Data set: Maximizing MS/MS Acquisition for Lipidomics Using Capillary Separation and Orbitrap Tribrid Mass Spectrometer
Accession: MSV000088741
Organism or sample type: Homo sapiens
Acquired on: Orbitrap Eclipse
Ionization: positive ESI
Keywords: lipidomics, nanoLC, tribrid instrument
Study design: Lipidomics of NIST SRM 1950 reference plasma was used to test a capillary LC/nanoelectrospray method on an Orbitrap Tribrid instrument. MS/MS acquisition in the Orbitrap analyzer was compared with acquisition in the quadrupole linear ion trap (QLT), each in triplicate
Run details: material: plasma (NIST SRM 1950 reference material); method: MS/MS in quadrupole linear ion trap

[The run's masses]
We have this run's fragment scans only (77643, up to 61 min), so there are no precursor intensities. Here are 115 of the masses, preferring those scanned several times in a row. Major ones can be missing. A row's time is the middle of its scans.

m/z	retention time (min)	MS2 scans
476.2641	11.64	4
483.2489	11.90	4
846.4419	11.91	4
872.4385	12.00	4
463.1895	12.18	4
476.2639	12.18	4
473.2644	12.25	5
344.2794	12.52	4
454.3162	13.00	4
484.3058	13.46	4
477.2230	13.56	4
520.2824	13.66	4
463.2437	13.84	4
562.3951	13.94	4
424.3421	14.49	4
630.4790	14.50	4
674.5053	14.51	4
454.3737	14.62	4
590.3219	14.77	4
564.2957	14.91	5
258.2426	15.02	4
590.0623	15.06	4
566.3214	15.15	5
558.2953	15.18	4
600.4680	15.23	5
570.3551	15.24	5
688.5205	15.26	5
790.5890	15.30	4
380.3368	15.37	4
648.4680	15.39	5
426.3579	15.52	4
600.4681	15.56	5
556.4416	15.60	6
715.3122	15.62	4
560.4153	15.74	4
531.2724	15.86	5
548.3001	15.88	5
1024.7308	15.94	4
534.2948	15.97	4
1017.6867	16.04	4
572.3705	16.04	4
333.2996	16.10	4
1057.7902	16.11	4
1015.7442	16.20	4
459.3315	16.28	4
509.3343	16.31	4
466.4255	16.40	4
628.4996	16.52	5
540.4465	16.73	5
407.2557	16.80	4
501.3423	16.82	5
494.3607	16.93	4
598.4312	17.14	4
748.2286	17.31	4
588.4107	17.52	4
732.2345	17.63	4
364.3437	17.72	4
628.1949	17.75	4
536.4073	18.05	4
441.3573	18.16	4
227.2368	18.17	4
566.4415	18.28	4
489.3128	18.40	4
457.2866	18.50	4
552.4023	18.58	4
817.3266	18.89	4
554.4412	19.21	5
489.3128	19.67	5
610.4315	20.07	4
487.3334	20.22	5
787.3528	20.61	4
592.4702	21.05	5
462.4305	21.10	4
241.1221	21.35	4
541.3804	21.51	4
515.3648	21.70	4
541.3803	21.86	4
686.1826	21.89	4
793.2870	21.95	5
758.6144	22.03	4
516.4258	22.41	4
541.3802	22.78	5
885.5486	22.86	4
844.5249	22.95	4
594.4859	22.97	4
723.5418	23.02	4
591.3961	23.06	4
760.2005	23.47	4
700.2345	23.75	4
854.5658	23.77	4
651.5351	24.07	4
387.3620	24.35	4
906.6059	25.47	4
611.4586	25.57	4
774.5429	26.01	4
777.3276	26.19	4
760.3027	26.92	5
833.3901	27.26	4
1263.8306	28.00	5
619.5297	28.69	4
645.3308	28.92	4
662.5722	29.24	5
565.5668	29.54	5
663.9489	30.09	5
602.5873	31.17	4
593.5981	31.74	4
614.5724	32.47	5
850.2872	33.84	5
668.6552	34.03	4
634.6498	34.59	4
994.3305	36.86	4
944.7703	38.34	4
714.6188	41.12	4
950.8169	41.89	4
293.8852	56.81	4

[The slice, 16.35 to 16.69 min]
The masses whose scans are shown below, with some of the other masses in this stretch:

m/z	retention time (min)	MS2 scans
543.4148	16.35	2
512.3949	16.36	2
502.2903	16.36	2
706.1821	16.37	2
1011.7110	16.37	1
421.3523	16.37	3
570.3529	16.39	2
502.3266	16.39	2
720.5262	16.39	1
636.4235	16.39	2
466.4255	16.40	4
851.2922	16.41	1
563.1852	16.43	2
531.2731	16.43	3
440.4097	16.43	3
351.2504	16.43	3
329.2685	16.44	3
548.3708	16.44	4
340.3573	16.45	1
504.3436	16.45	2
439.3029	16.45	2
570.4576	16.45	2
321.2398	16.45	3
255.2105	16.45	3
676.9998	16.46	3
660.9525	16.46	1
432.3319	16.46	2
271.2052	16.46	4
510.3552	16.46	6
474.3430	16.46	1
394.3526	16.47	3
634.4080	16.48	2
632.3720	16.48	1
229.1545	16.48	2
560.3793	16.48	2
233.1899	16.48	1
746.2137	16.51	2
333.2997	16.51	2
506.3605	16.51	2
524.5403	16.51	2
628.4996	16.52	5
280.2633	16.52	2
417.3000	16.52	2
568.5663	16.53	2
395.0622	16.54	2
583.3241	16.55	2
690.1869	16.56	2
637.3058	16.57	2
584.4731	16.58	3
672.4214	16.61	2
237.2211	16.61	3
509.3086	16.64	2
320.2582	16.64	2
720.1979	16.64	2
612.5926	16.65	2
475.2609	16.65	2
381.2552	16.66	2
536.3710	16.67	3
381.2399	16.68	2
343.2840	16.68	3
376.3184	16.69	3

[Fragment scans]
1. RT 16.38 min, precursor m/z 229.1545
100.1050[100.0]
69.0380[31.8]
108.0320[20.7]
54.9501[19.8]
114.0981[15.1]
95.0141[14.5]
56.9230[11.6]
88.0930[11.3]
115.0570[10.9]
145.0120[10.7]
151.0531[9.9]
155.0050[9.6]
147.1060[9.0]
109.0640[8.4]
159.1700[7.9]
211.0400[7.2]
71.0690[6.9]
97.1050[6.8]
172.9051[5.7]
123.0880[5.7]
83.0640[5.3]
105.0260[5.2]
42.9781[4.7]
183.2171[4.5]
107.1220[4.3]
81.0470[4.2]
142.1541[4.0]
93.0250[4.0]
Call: Best ion formula, uncertain: C11H21N2O3+. This scan alone may not settle the call. Much of the strong signal is not assigned to this ion.

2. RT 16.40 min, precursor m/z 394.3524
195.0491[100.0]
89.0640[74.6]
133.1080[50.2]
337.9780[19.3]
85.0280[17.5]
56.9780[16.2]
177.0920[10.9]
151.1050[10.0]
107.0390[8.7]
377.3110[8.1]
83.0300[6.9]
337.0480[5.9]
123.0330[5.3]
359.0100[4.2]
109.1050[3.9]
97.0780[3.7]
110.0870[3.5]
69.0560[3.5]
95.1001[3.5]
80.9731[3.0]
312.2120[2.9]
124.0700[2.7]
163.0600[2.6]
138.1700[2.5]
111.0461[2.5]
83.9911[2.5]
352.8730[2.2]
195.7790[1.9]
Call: Composition C21H48NO5+; not identified further. This scan alone may not settle the call. Much of the strong signal is not assigned to this ion.

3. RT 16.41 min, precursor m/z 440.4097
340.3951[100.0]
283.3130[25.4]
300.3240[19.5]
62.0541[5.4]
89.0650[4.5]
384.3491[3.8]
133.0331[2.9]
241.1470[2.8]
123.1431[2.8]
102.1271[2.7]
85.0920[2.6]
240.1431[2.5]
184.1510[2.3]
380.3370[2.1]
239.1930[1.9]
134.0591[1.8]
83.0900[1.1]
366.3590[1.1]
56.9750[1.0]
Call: Composition C27H54NO3+; not identified further. This scan alone may not settle the call.

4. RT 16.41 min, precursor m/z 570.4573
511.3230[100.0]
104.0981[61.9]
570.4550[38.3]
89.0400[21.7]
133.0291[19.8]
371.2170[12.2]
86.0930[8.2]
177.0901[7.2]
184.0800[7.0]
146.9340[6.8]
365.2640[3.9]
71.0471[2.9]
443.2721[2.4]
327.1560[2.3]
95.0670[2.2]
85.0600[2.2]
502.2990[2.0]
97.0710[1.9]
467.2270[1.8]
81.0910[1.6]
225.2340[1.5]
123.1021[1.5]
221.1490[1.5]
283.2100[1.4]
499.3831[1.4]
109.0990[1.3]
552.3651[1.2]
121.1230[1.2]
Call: Composition C29H64NO9+; not identified further. This scan alone may not settle the call. Much of the strong signal is not assigned to this ion.

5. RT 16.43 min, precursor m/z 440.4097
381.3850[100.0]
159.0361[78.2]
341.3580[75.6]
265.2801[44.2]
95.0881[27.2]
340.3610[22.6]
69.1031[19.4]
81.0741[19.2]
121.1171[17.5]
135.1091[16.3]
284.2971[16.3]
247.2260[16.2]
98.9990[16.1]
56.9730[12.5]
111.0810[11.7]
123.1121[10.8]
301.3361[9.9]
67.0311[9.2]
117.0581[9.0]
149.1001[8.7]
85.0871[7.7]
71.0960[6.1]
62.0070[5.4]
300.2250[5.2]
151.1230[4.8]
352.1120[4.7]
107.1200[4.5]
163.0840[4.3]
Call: Best ion formula, uncertain: C27H54NO3+. Much of the strong signal is not assigned to this ion.

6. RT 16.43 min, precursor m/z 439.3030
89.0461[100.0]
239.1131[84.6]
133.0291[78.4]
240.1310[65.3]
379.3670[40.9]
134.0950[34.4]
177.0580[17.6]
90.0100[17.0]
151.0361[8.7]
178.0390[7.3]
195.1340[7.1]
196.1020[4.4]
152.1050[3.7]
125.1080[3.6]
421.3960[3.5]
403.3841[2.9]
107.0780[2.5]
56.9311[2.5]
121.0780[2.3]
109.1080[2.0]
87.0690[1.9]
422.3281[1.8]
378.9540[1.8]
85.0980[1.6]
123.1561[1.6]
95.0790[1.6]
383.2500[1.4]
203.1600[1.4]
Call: Composition C23H44NaO6+; not identified further. This scan alone may not settle the call.

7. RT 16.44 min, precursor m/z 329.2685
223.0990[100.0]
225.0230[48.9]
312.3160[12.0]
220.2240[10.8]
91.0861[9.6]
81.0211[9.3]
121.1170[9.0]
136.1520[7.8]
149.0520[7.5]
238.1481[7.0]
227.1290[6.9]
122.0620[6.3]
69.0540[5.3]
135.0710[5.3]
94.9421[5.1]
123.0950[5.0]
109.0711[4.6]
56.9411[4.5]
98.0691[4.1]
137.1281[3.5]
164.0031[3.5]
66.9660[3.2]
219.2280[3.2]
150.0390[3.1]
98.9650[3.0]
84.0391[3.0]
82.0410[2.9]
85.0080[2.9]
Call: Composition C19H37O4+; not identified further. This scan alone may not settle the call. Much of the strong signal is not assigned to this ion.

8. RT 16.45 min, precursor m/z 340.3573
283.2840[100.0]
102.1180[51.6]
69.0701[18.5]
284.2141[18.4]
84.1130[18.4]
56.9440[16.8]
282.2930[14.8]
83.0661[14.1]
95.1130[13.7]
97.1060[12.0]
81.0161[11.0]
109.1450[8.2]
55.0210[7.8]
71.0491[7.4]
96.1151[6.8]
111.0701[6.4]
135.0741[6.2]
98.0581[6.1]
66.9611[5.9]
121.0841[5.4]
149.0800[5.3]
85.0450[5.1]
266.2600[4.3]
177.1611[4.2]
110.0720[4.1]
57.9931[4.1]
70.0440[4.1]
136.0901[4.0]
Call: No annotation.

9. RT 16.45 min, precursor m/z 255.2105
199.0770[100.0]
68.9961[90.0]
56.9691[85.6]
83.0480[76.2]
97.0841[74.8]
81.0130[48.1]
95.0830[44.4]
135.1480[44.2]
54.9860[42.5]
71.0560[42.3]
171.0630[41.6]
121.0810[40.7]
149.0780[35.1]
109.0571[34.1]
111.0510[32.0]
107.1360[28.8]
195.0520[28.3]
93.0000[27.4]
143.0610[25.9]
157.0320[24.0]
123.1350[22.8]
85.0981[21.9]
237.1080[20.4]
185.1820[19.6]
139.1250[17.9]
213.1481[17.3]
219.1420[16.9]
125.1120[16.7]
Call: No confident match or formula.

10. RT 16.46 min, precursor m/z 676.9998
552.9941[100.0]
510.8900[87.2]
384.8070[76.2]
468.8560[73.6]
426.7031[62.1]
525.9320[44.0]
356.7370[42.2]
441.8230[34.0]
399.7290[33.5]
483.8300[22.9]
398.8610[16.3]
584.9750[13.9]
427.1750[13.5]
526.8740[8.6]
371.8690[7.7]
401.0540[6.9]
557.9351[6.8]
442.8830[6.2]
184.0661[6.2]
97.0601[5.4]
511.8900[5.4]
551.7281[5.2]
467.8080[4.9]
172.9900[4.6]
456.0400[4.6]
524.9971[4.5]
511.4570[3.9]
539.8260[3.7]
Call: Reads as inorganic or metal-containing ion. Confidence 0.65.

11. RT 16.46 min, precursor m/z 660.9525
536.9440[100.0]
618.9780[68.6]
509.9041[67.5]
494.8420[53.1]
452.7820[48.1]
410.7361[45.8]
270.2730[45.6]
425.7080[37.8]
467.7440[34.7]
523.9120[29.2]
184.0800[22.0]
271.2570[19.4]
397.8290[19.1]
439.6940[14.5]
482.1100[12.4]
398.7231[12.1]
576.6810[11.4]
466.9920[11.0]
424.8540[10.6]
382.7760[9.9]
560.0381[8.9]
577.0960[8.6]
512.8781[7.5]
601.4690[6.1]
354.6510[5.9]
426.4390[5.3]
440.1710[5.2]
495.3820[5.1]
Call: Reads as inorganic or metal-containing ion. Confidence 0.65.

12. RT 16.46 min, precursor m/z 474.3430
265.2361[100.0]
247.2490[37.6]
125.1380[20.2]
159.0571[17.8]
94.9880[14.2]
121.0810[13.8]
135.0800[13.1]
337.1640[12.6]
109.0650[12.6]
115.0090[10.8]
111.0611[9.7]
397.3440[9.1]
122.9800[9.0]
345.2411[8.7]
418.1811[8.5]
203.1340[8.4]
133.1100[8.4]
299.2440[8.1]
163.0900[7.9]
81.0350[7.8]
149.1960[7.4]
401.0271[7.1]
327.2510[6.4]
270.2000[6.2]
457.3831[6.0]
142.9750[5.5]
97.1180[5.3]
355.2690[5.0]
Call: Unassigned.

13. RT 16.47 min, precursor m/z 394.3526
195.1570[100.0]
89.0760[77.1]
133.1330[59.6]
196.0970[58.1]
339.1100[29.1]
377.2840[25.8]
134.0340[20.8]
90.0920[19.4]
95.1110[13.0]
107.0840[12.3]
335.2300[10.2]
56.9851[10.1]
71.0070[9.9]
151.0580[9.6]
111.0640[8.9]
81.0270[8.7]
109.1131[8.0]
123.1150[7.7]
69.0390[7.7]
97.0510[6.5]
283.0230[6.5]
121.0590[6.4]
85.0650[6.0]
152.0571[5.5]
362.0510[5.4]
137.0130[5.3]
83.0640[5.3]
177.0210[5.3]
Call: Composition C21H48NO5+; not identified further. This scan alone may not settle the call. Much of the strong signal is not assigned to this ion.

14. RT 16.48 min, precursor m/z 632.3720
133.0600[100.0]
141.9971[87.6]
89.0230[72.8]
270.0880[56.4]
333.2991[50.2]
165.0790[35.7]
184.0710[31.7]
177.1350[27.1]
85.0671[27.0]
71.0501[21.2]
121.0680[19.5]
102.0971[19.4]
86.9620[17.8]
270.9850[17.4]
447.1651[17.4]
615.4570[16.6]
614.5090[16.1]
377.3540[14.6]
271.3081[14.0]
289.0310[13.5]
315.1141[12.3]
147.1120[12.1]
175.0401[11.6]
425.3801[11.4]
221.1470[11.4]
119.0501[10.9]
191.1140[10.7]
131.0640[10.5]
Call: No annotation.

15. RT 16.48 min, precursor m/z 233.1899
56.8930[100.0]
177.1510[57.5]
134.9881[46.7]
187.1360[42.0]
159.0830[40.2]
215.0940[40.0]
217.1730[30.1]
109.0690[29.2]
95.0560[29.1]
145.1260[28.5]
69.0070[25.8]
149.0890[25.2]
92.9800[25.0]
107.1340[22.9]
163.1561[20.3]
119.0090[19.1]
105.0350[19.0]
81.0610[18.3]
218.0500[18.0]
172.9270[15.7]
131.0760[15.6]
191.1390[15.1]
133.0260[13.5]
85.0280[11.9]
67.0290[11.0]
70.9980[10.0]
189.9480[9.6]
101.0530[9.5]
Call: No annotation.

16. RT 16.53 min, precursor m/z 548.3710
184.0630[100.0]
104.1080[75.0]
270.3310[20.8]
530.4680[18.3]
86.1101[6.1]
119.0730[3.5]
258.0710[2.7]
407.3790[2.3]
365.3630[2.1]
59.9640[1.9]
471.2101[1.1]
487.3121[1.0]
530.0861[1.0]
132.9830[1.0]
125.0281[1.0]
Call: Best ion formula, uncertain: C28H55NO7P+.

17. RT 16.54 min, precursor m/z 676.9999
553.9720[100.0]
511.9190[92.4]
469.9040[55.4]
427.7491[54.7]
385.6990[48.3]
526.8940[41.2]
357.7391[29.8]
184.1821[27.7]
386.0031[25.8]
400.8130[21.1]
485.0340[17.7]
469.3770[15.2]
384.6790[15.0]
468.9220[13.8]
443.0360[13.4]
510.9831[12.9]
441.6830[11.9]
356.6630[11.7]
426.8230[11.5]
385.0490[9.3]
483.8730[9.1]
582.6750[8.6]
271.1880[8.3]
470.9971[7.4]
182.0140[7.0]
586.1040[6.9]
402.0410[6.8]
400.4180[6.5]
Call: Reads as inorganic or metal-containing ion. Confidence 0.65.

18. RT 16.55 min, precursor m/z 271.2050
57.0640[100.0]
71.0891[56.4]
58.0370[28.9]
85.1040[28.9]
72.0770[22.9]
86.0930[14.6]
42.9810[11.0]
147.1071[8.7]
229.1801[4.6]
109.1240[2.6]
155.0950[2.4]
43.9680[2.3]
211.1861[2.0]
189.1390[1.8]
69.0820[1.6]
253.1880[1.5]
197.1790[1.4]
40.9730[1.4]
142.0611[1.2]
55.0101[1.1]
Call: Best ion formula, uncertain: C19H27O+. This scan alone may not settle the call. Much of the strong signal is not assigned to this ion.

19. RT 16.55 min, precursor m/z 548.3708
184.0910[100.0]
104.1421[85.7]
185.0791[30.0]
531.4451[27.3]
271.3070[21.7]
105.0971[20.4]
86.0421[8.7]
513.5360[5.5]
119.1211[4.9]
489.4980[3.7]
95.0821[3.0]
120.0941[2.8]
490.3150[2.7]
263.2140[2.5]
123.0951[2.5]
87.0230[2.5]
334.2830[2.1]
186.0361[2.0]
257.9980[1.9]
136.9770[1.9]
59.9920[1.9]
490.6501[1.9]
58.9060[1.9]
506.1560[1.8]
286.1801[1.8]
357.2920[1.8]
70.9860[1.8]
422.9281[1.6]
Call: Best ion formula, uncertain: C28H55NO7P+. This scan alone may not settle the call. Much of the strong signal is not assigned to this ion.

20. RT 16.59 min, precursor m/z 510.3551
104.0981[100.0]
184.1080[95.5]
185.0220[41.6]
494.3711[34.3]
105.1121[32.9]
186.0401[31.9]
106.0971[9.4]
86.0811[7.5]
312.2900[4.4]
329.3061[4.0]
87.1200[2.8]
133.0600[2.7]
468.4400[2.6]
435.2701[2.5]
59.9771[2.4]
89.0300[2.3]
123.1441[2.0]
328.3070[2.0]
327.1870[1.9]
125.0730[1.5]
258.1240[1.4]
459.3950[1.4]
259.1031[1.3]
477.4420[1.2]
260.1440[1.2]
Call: Best ion formula, uncertain: C25H53NO7P+.

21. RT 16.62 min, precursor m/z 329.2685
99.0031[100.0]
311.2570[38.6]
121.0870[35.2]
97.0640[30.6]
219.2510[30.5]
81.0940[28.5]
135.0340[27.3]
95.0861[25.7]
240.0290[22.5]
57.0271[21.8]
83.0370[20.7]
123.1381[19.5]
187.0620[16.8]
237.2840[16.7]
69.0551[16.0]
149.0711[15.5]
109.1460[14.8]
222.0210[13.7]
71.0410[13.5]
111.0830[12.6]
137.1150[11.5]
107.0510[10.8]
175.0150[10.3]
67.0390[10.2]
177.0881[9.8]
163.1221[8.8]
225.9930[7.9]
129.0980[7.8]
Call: Best ion formula, uncertain: C19H37O4+. Much of the strong signal is not assigned to this ion.

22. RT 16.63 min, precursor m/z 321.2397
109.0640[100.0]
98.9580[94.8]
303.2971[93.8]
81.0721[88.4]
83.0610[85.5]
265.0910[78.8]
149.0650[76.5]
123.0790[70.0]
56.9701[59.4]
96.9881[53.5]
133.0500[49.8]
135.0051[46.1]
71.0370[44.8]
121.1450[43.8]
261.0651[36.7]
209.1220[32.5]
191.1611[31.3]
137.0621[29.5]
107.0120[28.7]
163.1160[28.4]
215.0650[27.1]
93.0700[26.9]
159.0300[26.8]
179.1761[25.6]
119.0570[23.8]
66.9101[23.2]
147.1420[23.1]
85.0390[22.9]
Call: Unknown.

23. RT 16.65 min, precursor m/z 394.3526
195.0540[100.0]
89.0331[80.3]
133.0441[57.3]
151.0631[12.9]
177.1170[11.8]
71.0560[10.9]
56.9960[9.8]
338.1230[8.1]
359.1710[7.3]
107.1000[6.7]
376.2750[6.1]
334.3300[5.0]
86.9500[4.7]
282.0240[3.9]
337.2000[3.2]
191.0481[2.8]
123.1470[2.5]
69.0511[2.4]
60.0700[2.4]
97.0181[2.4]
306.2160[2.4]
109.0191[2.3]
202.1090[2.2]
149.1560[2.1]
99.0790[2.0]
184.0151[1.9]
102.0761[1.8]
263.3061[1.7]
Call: Composition C21H48NO5+; not identified further. This scan alone may not settle the call.

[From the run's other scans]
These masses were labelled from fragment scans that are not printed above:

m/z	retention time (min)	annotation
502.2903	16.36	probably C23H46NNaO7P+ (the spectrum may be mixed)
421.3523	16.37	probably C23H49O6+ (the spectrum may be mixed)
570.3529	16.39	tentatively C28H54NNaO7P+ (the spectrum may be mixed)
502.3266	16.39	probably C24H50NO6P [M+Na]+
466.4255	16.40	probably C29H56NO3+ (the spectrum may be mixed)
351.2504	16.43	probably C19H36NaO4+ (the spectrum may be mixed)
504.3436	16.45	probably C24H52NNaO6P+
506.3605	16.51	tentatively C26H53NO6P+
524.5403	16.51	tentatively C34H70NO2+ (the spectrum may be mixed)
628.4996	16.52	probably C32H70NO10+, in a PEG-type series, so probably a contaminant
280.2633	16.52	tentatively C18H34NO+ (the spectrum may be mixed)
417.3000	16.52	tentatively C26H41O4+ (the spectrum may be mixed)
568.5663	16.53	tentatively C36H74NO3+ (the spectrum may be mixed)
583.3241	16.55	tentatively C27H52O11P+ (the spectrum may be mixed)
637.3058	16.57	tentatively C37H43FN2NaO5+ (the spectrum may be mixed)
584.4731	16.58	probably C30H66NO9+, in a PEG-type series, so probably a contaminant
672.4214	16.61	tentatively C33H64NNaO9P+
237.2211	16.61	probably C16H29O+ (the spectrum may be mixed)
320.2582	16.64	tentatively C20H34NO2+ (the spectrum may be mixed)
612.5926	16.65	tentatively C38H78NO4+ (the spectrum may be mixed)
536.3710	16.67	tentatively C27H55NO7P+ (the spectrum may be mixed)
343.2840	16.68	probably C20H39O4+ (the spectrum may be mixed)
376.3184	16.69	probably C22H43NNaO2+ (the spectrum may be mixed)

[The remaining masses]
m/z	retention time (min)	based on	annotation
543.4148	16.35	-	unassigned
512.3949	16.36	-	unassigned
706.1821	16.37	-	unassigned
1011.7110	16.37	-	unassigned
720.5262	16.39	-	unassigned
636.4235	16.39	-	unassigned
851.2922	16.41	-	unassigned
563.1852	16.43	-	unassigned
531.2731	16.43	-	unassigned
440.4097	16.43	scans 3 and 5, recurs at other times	probably C27H54NO3+ (perhaps background, or a peak's tail)
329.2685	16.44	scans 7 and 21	probably C19H37O4+ (the spectrum may be mixed)
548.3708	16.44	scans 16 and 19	tentatively C28H55NO7P+
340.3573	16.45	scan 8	unassigned
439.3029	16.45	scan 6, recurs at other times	probably C23H44NaO6+ (perhaps background, or a peak's tail)
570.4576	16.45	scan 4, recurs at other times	probably C29H64NO9+ (the spectrum may be mixed) (perhaps background, or a peak's tail)
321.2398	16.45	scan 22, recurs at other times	unassigned (perhaps background, or a peak's tail)
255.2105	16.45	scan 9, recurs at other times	unassigned (perhaps background, or a peak's tail)
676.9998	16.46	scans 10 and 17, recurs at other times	probably an inorganic or metal-containing ion (perhaps background, or a peak's tail)
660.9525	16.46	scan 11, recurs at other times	probably an inorganic or metal-containing ion (perhaps background, or a peak's tail)
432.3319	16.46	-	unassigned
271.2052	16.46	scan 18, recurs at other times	tentatively C19H27O+ (the spectrum may be mixed) (perhaps background, or a peak's tail)
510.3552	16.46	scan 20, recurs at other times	tentatively C25H53NO7P+ (perhaps background, or a peak's tail)
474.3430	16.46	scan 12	unassigned
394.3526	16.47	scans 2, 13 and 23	probably C21H48NO5+ (the spectrum may be mixed)
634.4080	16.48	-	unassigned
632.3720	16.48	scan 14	unassigned
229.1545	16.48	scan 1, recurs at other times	tentatively C11H21N2O3+ (the spectrum may be mixed) (perhaps background, or a peak's tail)
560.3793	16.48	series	likely an ethoxylated polymer, in a series 44.026 Da apart in neutral mass
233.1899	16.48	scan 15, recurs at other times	unassigned (perhaps background, or a peak's tail)
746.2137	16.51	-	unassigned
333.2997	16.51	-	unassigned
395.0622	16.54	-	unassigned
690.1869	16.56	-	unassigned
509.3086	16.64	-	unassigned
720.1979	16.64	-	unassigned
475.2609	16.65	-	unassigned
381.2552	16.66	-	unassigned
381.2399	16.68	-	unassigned